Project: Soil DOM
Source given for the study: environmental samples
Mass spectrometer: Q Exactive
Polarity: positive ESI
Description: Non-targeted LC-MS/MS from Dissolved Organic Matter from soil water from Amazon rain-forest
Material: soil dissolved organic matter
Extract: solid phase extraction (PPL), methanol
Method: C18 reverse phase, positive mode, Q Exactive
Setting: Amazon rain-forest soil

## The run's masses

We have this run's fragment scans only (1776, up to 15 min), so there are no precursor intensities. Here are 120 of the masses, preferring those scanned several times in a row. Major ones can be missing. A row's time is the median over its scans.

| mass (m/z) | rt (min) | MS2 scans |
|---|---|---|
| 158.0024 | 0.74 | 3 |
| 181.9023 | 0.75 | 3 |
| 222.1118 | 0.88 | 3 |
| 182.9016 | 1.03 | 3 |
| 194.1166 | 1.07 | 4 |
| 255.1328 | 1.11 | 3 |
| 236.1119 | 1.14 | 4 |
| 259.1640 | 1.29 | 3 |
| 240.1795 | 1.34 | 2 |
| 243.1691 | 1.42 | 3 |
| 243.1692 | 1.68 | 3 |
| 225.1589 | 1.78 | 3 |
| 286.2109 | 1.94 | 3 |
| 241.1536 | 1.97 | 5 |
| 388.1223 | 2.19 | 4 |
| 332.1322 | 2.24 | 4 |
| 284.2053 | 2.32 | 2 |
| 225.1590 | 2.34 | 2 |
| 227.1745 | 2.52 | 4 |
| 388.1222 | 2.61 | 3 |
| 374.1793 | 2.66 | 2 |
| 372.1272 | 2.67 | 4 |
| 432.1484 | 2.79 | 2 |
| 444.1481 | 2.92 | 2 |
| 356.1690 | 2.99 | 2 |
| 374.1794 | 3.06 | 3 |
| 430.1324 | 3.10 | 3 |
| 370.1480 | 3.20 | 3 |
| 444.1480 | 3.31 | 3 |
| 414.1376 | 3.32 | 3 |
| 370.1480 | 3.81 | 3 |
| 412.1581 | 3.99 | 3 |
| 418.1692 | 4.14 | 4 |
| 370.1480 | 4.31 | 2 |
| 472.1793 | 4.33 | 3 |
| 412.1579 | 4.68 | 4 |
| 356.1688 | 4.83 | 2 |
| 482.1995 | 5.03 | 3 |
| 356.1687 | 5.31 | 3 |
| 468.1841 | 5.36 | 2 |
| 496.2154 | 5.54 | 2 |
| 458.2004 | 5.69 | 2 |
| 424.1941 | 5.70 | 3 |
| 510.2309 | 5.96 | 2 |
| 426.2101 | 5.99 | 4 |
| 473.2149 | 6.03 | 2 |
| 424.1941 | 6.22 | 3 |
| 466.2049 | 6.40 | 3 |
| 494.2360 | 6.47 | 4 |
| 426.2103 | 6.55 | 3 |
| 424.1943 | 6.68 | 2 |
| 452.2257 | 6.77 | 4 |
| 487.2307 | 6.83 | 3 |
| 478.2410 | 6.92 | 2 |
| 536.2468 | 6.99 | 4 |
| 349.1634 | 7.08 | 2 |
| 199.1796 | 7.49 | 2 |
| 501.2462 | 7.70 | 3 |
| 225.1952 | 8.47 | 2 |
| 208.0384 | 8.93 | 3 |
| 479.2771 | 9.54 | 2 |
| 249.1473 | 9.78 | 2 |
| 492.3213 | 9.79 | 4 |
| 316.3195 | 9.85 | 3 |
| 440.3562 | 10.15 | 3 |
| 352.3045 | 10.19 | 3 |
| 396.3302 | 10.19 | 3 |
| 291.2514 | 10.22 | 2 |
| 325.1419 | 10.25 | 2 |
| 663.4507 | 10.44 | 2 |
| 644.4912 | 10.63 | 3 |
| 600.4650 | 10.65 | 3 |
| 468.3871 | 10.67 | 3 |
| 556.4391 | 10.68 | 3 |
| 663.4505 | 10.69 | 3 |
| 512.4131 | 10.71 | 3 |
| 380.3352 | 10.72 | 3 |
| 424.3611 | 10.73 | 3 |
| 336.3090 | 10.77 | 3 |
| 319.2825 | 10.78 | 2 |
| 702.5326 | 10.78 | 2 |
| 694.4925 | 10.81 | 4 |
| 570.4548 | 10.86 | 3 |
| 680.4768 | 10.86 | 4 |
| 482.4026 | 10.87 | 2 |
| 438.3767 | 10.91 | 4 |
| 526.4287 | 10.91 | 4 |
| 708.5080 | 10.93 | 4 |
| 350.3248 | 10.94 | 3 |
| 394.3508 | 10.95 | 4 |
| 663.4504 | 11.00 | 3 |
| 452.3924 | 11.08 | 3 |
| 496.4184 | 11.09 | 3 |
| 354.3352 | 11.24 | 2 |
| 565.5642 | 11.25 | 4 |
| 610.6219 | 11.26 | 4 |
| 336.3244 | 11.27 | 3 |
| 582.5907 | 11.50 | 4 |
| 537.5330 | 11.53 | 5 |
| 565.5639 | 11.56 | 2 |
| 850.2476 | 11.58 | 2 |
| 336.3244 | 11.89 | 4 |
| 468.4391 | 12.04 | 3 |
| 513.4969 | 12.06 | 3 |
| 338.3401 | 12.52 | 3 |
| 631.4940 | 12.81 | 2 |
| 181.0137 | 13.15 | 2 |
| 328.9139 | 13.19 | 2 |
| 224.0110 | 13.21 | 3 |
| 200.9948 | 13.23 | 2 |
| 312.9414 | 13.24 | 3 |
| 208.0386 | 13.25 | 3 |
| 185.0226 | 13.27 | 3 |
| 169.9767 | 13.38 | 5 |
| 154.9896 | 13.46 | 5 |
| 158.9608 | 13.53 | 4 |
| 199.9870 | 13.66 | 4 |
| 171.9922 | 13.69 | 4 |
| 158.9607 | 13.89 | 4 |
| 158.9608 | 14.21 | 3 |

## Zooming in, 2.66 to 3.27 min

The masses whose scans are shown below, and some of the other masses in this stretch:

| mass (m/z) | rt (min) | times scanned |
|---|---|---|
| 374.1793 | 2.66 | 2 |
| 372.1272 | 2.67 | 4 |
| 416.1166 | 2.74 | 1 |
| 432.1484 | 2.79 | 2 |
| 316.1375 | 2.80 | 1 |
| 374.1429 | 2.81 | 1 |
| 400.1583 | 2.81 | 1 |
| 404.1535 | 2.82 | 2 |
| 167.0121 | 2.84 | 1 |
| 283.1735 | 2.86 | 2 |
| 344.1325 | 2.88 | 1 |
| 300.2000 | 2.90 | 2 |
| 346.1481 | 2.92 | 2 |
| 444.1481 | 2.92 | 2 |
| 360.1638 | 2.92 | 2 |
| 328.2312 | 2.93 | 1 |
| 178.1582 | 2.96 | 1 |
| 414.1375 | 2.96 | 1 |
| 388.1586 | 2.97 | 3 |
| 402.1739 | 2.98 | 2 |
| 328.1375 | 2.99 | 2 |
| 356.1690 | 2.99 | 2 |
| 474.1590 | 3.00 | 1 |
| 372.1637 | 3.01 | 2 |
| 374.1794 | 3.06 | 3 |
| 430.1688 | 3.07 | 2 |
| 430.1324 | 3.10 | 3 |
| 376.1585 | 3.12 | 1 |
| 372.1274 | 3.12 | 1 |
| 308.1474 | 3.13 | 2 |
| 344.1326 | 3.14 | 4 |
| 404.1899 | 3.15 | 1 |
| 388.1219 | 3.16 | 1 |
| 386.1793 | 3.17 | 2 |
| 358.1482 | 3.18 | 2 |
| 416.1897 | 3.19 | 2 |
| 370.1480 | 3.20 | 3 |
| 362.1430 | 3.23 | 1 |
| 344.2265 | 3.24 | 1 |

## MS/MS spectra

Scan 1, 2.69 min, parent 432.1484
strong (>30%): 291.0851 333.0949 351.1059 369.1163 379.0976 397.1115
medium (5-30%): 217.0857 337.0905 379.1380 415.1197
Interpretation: C18H26NO11+; most likely C18H22O11 as [M+NH4]+. No structure assigned. This scan alone may not settle the call. Confidence 0.83.
Peaks:
  217.0857 = C13H13O3+
  291.0851 = C15H15O6+
  333.0949 = C17H17O7+
  337.0905 = C16H17O8+
  351.1059 = C17H19O8+
  369.1163 = C17H21O9+ loss of CH5NO2
  397.1115 = C18H21O10+ loss of H2O + NH3

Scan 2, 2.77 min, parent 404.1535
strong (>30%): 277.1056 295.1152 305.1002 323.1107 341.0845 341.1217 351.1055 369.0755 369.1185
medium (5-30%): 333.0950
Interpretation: C17H26NO10+; most likely C17H22O10 as [M+NH4]+. No structure assigned. Confidence 0.95.
Peaks:
  277.1056 = C15H17O5+
  295.1152 = C15H19O6+ loss of C2H7NO4
  305.1002 = C16H17O6+
  323.1107 = C16H19O7+
  333.0950 = C17H17O7+
  341.0845 = C15H17O9+
  341.1217 = C16H21O8+ loss of CH5NO2
  351.1055 = C17H19O8+ loss of 2 H2O + NH3

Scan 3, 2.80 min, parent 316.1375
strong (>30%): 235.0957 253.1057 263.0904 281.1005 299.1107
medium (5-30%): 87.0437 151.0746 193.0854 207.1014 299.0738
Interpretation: Ion formula C14H22NO7+; adduct and structure open. Confidence 1.00.
Peaks:
  87.0437 = C4H7O2+
  151.0746 = C9H11O2+ loss of C5H11NO5
  193.0854 = C11H13O3+ loss of C3H9NO4
  207.1014 = C12H15O3+ loss of C2H7NO4
  235.0957 = C13H15O4+
  253.1057 = C13H17O5+ loss of CH5NO2
  263.0904 = C14H15O5+ loss of 2 H2O + NH3
  281.1005 = C14H17O6+ loss of H2O + NH3
  299.1107 = C14H19O7+ loss of NH3

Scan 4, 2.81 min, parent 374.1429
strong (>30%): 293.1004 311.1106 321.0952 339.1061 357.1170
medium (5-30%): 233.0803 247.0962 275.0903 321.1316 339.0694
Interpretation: C16H24NO9+; most likely C16H20O9 as [M+NH4]+. No structure assigned. Confidence 0.97.
Peaks:
  233.0803 = C13H13O4+
  247.0962 = C14H15O4+
  275.0903 = C15H15O5+
  293.1004 = C15H17O6+
  311.1106 = C15H19O7+ loss of CH5NO2
  321.0952 = C16H17O7+ loss of 2 H2O + NH3
  339.1061 = C16H19O8+ loss of H2O + NH3
  357.1170 = C16H21O9+ loss of NH3

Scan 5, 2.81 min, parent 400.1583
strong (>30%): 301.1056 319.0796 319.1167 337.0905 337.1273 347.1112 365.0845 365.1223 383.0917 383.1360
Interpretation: C18H26NO9+; most likely C18H22O9 as [M+NH4]+. No structure assigned. Confidence 0.96.
Peaks:
  301.1056 = C17H17O5+
  319.0796 = C16H15O7+
  319.1167 = C17H19O6+
  337.0905 = C16H17O8+
  337.1273 = C17H21O7+ loss of CH5NO2
  347.1112 = C18H19O7+ loss of 2 H2O + NH3
  365.1223 = C18H21O8+ loss of H2O + NH3

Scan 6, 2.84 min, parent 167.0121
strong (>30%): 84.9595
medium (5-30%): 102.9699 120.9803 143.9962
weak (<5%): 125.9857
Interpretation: Likely inorganic or metal-containing ion. Confidence 0.80.

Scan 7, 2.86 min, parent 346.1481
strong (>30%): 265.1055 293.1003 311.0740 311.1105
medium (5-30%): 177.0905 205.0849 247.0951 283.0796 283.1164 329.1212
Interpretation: C15H24NO8+; most likely C15H20O8 as [M+NH4]+. No structure assigned. Confidence 0.98.
Peaks:
  177.0905 = C11H13O2+ loss of C4H11NO6
  205.0849 = C12H13O3+
  247.0951 = C14H15O4+
  265.1055 = C14H17O5+
  283.0796 = C13H15O7+
  283.1164 = C14H19O6+ loss of CH5NO2
  293.1003 = C15H17O6+ loss of 2 H2O + NH3
  311.1105 = C15H19O7+ loss of H2O + NH3
  329.1212 = C15H21O8+ loss of NH3

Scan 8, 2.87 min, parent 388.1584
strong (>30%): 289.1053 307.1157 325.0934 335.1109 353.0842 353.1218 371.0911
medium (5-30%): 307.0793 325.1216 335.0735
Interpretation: C17H26NO9+; most likely C17H22O9 as [M+NH4]+. No structure assigned. Confidence 0.97.
Peaks:
  289.1053 = C16H17O5+
  307.0793 = C15H15O7+
  307.1157 = C16H19O6+
  335.1109 = C17H19O7+ loss of 2 H2O + NH3
  353.1218 = C17H21O8+ loss of H2O + NH3

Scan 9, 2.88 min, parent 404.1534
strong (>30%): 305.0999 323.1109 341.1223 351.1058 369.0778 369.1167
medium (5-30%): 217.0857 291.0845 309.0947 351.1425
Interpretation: C17H26NO10+; most likely C17H22O10 as [M+NH4]+. No structure assigned. Confidence 0.95.
Peaks:
  217.0857 = C13H13O3+
  291.0845 = C15H15O6+
  305.0999 = C16H17O6+
  309.0947 = C15H17O7+
  323.1109 = C16H19O7+
  341.1223 = C16H21O8+ loss of CH5NO2
  351.1058 = C17H19O8+ loss of 2 H2O + NH3
  369.1167 = C17H21O9+ loss of H2O + NH3

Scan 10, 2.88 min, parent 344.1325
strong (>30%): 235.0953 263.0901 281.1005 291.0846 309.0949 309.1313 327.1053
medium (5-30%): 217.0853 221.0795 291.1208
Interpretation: C15H22NO8+; most likely C15H18O8 as [M+NH4]+. No structure assigned. Confidence 0.91.
Peaks:
  217.0853 = C13H13O3+
  221.0795 = C12H13O4+ loss of C3H9NO4
  235.0953 = C13H15O4+ loss of C2H7NO4
  263.0901 = C14H15O5+
  281.1005 = C14H17O6+ loss of CH5NO2
  291.0846 = C15H15O6+ loss of 2 H2O + NH3
  309.0949 = C15H17O7+ loss of H2O + NH3
  327.1053 = C15H19O8+ loss of NH3

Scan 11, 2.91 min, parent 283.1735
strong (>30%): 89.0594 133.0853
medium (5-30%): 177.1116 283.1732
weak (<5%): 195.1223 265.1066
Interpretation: Neutral formula C12H26O7 ([M+H]+); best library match Hexaethylene glycol, SMILES OCCOCCOCCOCCOCCOCCO. Compound class: Organooxygen compounds.
Peaks:
  89.0594 = C4H9O2+ (*CCOCCO)
  133.0853 = C6H13O3+ (*CCOCCOCCO)
  177.1116 = C8H17O4+ (*CCOCCOCCOCCO)
  195.1223 = C8H19O5+ (*OCCOCCOCCOCCO)
  283.1732 = precursor

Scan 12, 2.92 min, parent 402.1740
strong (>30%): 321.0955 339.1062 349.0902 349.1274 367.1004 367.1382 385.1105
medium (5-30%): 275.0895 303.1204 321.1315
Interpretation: C18H28NO9+; most likely C18H24O9 as [M+NH4]+. No structure assigned. Confidence 0.95.
Peaks:
  275.0895 = C15H15O5+
  303.1204 = C17H19O5+
  321.0955 = C16H17O7+
  321.1315 = C17H21O6+
  339.1062 = C16H19O8+
  349.1274 = C18H21O7+ loss of 2 H2O + NH3
  367.1382 = C18H23O8+ loss of H2O + NH3

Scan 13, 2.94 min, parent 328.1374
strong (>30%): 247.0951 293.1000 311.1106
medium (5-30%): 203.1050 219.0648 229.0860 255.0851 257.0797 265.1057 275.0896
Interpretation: C15H22NO7+; most likely C15H18O7 as [M+NH4]+. No structure assigned. This scan alone may not settle the call. Confidence 0.73.
Peaks:
  203.1050 = C13H15O2+ loss of C2H7NO5
  219.0648 = C12H11O4+
  247.0951 = C14H15O4+
  255.0851 = C12H15O6+ loss of C3H7NO
  257.0797 = C15H13O4+
  265.1057 = C14H17O5+ loss of CH5NO2
  275.0896 = C15H15O5+ loss of 2 H2O + NH3
  293.1000 = C15H17O6+ loss of H2O + NH3
  311.1106 = C15H19O7+ loss of NH3

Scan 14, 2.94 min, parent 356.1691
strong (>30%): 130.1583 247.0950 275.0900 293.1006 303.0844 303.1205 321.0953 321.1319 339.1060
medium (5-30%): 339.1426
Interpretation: Ion formula C17H26NO7+; adduct and structure open. Confidence 0.99.
Peaks:
  247.0950 = C14H15O4+
  275.0900 = C15H15O5+
  293.1006 = C15H17O6+
  303.1205 = C17H19O5+ loss of 2 H2O + NH3
  321.1319 = C17H21O6+ loss of H2O + NH3
  339.1426 = C17H23O7+ loss of NH3

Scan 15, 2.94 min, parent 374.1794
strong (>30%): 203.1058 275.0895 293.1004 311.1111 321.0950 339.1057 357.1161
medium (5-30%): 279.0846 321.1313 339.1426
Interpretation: C17H28NO8+; most likely C17H24O8 as [M+NH4]+. No structure assigned. Confidence 0.94.
Peaks:
  203.1058 = C13H15O2+
  275.0895 = C15H15O5+
  279.0846 = C14H15O6+
  293.1004 = C15H17O6+
  311.1111 = C15H19O7+
  321.1313 = C17H21O6+ loss of 2 H2O + NH3
  339.1426 = C17H23O7+ loss of H2O + NH3

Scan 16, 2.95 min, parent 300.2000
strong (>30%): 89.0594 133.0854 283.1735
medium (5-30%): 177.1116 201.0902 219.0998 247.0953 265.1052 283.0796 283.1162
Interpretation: Elutes with scan 11, and the two masses fit one molecule, C12H26O7, as [M+H]+ there and [M+NH4]+ here. So this ion is probably C12H30NO7+.
Peaks:
  89.0594 = C4H9O2+
  133.0854 = C6H13O3+
  283.1735 = C12H27O7+ loss of NH3

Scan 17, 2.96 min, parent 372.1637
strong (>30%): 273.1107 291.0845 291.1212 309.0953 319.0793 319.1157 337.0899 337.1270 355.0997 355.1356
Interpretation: Ion formula C17H26NO8+; adduct and structure open. Confidence 0.99.
Peaks:
  273.1107 = C16H17O4+
  291.0845 = C15H15O6+
  291.1212 = C16H19O5+
  309.0953 = C15H17O7+
  319.1157 = C17H19O6+ loss of 2 H2O + NH3
  337.1270 = C17H21O7+ loss of H2O + NH3

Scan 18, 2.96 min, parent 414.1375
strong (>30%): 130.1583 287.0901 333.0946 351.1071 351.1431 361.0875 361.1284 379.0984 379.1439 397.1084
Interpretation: C18H24NO10+; most likely C18H20O10 as [M+NH4]+. No structure assigned.

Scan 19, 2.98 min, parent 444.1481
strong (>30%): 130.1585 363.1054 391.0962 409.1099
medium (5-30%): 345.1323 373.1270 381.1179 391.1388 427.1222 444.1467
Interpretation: Ion formula C19H26NO11+; adduct and structure open. This scan alone may not settle the call. Confidence 0.93.
Peaks:
  363.1054 = C18H19O8+
  381.1179 = C18H21O9+ loss of CH5NO2
  409.1099 = C19H21O10+ loss of H2O + NH3
  427.1222 = C19H23O11+ loss of NH3
  444.1467 = precursor

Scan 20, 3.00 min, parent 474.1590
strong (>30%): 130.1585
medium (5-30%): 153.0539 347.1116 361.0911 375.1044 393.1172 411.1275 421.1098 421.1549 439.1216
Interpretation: Tentative composition C20H28NO12+. Confidence 0.54.
Peaks:
  130.1585 = C8H20N+
  153.0539 = C8H9O3+
  347.1116 = C18H19O7+
  361.0911 = C18H17O8+
  375.1044 = C19H19O8+
  393.1172 = C19H21O9+
  411.1275 = C19H23O10+ loss of CH5NO2
  421.1098 = C20H21O10+ loss of 2 H2O + NH3
  439.1216 = C20H23O11+ loss of H2O + NH3

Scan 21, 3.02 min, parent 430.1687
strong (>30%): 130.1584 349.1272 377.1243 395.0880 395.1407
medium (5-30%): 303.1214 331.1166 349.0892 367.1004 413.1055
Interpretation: Ion formula C19H28NO10+; adduct and structure open. Confidence 0.99.
Peaks:
  303.1214 = C17H19O5+
  331.1166 = C18H19O6+
  349.0892 = C17H17O8+
  349.1272 = C18H21O7+
  367.1004 = C17H19O9+

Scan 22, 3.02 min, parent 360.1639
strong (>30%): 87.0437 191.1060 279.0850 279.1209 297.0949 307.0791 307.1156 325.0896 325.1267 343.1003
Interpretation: C16H26NO8+; most likely C16H22O8 as [M+NH4]+. No structure assigned. Confidence 0.98.
Peaks:
  87.0437 = C4H7O2+
  191.1060 = C12H15O2+ loss of C4H11NO6
  279.0850 = C14H15O6+
  279.1209 = C15H19O5+
  297.0949 = C14H17O7+
  307.1156 = C16H19O6+ loss of 2 H2O + NH3
  325.1267 = C16H21O7+ loss of H2O + NH3

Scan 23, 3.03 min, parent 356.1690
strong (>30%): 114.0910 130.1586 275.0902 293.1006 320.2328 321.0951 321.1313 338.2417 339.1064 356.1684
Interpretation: Ion formula C17H26NO7+; adduct and structure open. Confidence 0.99.
Peaks:
  275.0902 = C15H15O5+
  293.1006 = C15H17O6+
  321.1313 = C17H21O6+ loss of H2O + NH3
  356.1684 = precursor

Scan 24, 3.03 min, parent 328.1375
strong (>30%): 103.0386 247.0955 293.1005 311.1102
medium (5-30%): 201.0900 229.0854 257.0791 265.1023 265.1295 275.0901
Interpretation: C15H22NO7+; most likely C15H18O7 as [M+NH4]+. No structure assigned. This scan alone may not settle the call. Confidence 0.90.
Peaks:
  103.0386 = C4H7O3+
  201.0900 = C13H13O2+
  229.0854 = C14H13O3+
  247.0955 = C14H15O4+
  257.0791 = C15H13O4+
  265.1295 = C14H19NO4+•
  275.0901 = C15H15O5+ loss of 2 H2O + NH3
  293.1005 = C15H17O6+ loss of H2O + NH3
  311.1102 = C15H19O7+ loss of NH3

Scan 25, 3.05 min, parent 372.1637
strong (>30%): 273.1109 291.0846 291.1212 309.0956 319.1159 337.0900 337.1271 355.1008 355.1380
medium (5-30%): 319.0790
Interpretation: C17H26NO8+; most likely C17H22O8 as [M+NH4]+. No structure assigned. Confidence 0.93.
Peaks:
  273.1109 = C16H17O4+
  291.0846 = C15H15O6+
  291.1212 = C16H19O5+
  309.0956 = C15H17O7+
  319.1159 = C17H19O6+ loss of 2 H2O + NH3
  337.1271 = C17H21O7+ loss of H2O + NH3
  355.1380 = C17H23O8+ loss of NH3

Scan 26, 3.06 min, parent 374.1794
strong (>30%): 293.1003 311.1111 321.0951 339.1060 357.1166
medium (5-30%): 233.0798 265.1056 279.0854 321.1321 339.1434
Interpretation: C17H28NO8+; most likely C17H24O8 as [M+NH4]+. No structure assigned. Confidence 0.95.
Peaks:
  265.1056 = C14H17O5+
  279.0854 = C14H15O6+
  293.1003 = C15H17O6+
  311.1111 = C15H19O7+
  321.1321 = C17H21O6+ loss of 2 H2O + NH3
  339.1434 = C17H23O7+ loss of H2O + NH3

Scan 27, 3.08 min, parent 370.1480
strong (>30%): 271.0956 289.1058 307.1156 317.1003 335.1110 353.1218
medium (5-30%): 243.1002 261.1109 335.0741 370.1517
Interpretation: C17H24NO8+; most likely C17H20O8 as [M+NH4]+. No structure assigned. Confidence 0.84.
Peaks:
  243.1002 = C15H15O3+
  261.1109 = C15H17O4+ loss of C2H7NO4
  271.0956 = C16H15O4+
  289.1058 = C16H17O5+
  307.1156 = C16H19O6+ loss of CH5NO2
  317.1003 = C17H17O6+ loss of 2 H2O + NH3
  335.1110 = C17H19O7+ loss of H2O + NH3
  353.1218 = C17H21O8+ loss of NH3
  370.1517 = precursor

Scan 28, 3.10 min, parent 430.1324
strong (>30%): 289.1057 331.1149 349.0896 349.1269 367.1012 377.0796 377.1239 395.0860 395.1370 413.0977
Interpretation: C18H24NO11+; most likely C18H20O11 as [M+NH4]+. No structure assigned. Confidence 0.89.
Peaks:
  289.1057 = C16H17O5+ loss of C2H7NO6
  349.0896 = C17H17O8+
  367.1012 = C17H19O9+ loss of CH5NO2

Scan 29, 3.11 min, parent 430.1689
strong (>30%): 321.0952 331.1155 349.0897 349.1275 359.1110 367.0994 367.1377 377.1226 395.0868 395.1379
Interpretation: C19H28NO10+; most likely C19H24O10 as [M+NH4]+. No structure assigned. Confidence 0.95.
Peaks:
  321.0952 = C16H17O7+
  331.1155 = C18H19O6+
  349.0897 = C17H17O8+
  349.1275 = C18H21O7+
  359.1110 = C19H19O7+
  367.0994 = C17H19O9+
  367.1377 = C18H23O8+ loss of CH5NO2
  377.1226 = C19H21O8+ loss of 2 H2O + NH3

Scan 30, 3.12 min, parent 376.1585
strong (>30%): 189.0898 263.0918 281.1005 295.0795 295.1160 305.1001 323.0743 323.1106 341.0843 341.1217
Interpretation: C16H26NO9+; most likely C16H22O9 as [M+NH4]+. No structure assigned. Confidence 0.94.
Peaks:
  189.0898 = C12H13O2+
  281.1005 = C14H17O6+
  295.0795 = C14H15O7+
  295.1160 = C15H19O6+
  305.1001 = C16H17O6+
  323.1106 = C16H19O7+ loss of 2 H2O + NH3
  341.1217 = C16H21O8+ loss of H2O + NH3

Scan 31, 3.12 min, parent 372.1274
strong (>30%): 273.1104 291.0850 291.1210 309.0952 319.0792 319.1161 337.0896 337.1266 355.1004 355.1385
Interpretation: Ion formula C16H22NO9+; adduct and structure open. Confidence 1.00.
Peaks:
  291.0850 = C15H15O6+
  309.0952 = C15H17O7+ loss of CH5NO2
  319.0792 = C16H15O7+ loss of 2 H2O + NH3
  337.0896 = C16H17O8+ loss of H2O + NH3
  355.1004 = C16H19O9+ loss of NH3

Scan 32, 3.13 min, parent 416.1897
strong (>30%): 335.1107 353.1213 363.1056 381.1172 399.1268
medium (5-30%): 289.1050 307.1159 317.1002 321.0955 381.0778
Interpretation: Likely metal adduct ion. Confidence 0.86.

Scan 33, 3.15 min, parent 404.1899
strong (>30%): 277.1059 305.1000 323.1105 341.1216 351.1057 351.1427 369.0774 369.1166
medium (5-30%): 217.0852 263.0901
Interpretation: Tentative composition C18H30NO9+. Another ion of the same compound would help confirm this. Confidence 0.88.
Peaks:
  217.0852 = C13H13O3+
  277.1059 = C15H17O5+
  305.1000 = C16H17O6+
  323.1105 = C16H19O7+
  341.1216 = C16H21O8+
  351.1427 = C18H23O7+ loss of 2 H2O + NH3

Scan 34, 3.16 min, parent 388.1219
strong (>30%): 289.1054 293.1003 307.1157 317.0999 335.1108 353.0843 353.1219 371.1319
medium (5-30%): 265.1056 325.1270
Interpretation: C16H22NO10+; most likely C16H18O10 as [M+NH4]+. No structure assigned. Confidence 0.89.
Peaks:
  265.1056 = C14H17O5+ loss of C2H5NO5
  293.1003 = C15H17O6+ loss of CH5NO4
  353.0843 = C16H17O9+ loss of H2O + NH3

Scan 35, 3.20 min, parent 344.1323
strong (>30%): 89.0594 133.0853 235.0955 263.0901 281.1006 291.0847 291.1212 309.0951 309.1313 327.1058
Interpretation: C15H22NO8+; most likely C15H18O8 as [M+NH4]+. No structure assigned. Confidence 0.96.
Peaks:
  89.0594 = C4H9O2+
  133.0853 = C6H13O3+
  235.0955 = C13H15O4+ loss of C2H7NO4
  263.0901 = C14H15O5+
  281.1006 = C14H17O6+ loss of CH5NO2
  291.0847 = C15H15O6+ loss of 2 H2O + NH3
  309.0951 = C15H17O7+ loss of H2O + NH3
  327.1058 = C15H19O8+ loss of NH3

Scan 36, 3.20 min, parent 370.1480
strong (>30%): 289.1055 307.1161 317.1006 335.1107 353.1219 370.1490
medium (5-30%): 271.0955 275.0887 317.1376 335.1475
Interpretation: C17H24NO8+; most likely C17H20O8 as [M+NH4]+. No structure assigned. Confidence 0.85.
Peaks:
  271.0955 = C16H15O4+
  289.1055 = C16H17O5+
  307.1161 = C16H19O6+ loss of CH5NO2
  317.1006 = C17H17O6+ loss of 2 H2O + NH3
  335.1107 = C17H19O7+ loss of H2O + NH3
  353.1219 = C17H21O8+ loss of NH3
  370.1490 = precursor

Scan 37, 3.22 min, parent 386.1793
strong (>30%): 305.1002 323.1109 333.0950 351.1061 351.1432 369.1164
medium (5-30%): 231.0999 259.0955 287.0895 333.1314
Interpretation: C18H28NO8+; most likely C18H24O8 as [M+NH4]+. No structure assigned. Confidence 0.96.
Peaks:
  259.0955 = C15H15O4+
  287.0895 = C16H15O5+
  305.1002 = C16H17O6+
  323.1109 = C16H19O7+
  333.1314 = C18H21O6+ loss of 2 H2O + NH3
  351.1432 = C18H23O7+ loss of H2O + NH3

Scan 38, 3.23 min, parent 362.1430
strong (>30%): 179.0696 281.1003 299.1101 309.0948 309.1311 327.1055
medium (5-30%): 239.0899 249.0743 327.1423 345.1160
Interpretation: C15H24NO9+; most likely C15H20O9 as [M+NH4]+. No structure assigned. Confidence 0.95.
Peaks:
  179.0696 = C10H11O3+ loss of C5H13NO6
  239.0899 = C12H15O5+ loss of C3H9NO4
  249.0743 = C13H13O5+
  281.1003 = C14H17O6+
  299.1101 = C14H19O7+ loss of CH5NO2
  309.0948 = C15H17O7+ loss of 2 H2O + NH3
  327.1055 = C15H19O8+ loss of H2O + NH3
  345.1160 = C15H21O9+ loss of NH3

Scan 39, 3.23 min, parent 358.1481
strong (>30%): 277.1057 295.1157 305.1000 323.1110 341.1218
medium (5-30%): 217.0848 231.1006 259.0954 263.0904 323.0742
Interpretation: C16H24NO8+; most likely C16H20O8 as [M+NH4]+. No structure assigned. Confidence 0.96.
Peaks:
  217.0848 = C13H13O3+
  231.1006 = C14H15O3+
  259.0954 = C15H15O4+
  263.0904 = C14H15O5+
  277.1057 = C15H17O5+
  295.1157 = C15H19O6+ loss of CH5NO2
  305.1000 = C16H17O6+ loss of 2 H2O + NH3
  323.1110 = C16H19O7+ loss of H2O + NH3
  341.1218 = C16H21O8+ loss of NH3

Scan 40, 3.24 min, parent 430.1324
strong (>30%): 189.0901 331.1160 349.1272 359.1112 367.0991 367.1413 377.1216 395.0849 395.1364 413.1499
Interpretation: C18H24NO11+; most likely C18H20O11 as [M+NH4]+. No structure assigned. Confidence 0.90.
Peaks:
  189.0901 = C12H13O2+

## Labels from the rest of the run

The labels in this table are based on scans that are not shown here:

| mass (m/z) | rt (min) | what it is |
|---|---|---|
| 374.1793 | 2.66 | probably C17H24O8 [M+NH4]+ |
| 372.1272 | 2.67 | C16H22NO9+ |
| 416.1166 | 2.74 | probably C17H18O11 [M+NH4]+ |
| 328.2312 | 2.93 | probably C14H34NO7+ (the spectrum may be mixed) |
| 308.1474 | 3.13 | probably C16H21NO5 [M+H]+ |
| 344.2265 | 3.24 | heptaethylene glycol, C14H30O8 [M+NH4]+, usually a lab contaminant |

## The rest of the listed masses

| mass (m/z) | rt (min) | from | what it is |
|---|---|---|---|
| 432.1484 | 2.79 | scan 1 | probably C18H22O11 [M+NH4]+ |
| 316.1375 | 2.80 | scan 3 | C14H22NO7+ |
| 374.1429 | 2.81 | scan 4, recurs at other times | probably C16H20O9 [M+NH4]+ (perhaps background, or a peak's tail) |
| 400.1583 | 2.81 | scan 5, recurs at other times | probably C18H22O9 [M+NH4]+ (perhaps background, or a peak's tail) |
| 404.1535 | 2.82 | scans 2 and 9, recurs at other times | probably C17H22O10 [M+NH4]+ (perhaps background, or a peak's tail) |
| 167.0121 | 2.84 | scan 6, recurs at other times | probably an inorganic or metal-containing ion (perhaps background, or a peak's tail) |
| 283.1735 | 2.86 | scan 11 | putatively Hexaethylene glycol, C12H26O7 [M+H]+, usually a lab contaminant |
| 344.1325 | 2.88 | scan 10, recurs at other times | probably C15H18O8 [M+NH4]+ (perhaps background, or a peak's tail) |
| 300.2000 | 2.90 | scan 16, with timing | probably [M+NH4]+ of the molecule that gives 283.1735 (putatively Hexaethylene glycol), usually a lab contaminant |
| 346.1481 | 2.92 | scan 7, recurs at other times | probably C15H20O8 [M+NH4]+ (perhaps background, or a peak's tail) |
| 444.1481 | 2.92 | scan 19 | probably C19H26NO11+ |
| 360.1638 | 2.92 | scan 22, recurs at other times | probably C16H22O8 [M+NH4]+ (perhaps background, or a peak's tail) |
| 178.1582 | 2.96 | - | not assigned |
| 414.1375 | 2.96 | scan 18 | probably C18H20O10 [M+NH4]+ |
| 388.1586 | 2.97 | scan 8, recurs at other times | probably C17H22O9 [M+NH4]+ (perhaps background, or a peak's tail) |
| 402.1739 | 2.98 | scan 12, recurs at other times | probably C18H24O9 [M+NH4]+ (perhaps background, or a peak's tail) |
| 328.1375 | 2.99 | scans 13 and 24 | probably C15H18O7 [M+NH4]+ |
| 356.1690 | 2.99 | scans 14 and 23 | C17H26NO7+ |
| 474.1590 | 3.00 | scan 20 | tentatively C20H28NO12+ |
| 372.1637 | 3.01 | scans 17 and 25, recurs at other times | probably C17H22O8 [M+NH4]+ (perhaps background, or a peak's tail) |
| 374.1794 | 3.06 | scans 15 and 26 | probably C17H24O8 [M+NH4]+ |
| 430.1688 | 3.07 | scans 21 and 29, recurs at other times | probably C19H24O10 [M+NH4]+ (perhaps background, or a peak's tail) |
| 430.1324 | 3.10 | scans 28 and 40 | probably C18H20O11 [M+NH4]+ |
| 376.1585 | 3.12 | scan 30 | probably C16H22O9 [M+NH4]+ |
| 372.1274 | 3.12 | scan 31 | C16H22NO9+ |
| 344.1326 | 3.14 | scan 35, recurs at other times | probably C15H18O8 [M+NH4]+ (perhaps background, or a peak's tail) |
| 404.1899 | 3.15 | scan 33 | tentatively C18H30NO9+ |
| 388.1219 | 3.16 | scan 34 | probably C16H18O10 [M+NH4]+ |
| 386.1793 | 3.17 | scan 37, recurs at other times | probably C18H24O8 [M+NH4]+ (perhaps background, or a peak's tail) |
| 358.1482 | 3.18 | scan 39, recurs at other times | probably C16H20O8 [M+NH4]+ (perhaps background, or a peak's tail) |
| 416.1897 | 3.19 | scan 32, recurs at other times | probably a metal adduct ion (perhaps background, or a peak's tail) |
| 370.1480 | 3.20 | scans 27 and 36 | probably C17H20O8 [M+NH4]+ |
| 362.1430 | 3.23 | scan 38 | probably C15H20O9 [M+NH4]+ |

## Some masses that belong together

- At 2.86 min, 2 masses probably come from one molecule, putatively Hexaethylene glycol (C12H26O7), usually a lab contaminant: 283.1735 [M+H]+ and 300.2000 [M+NH4]+.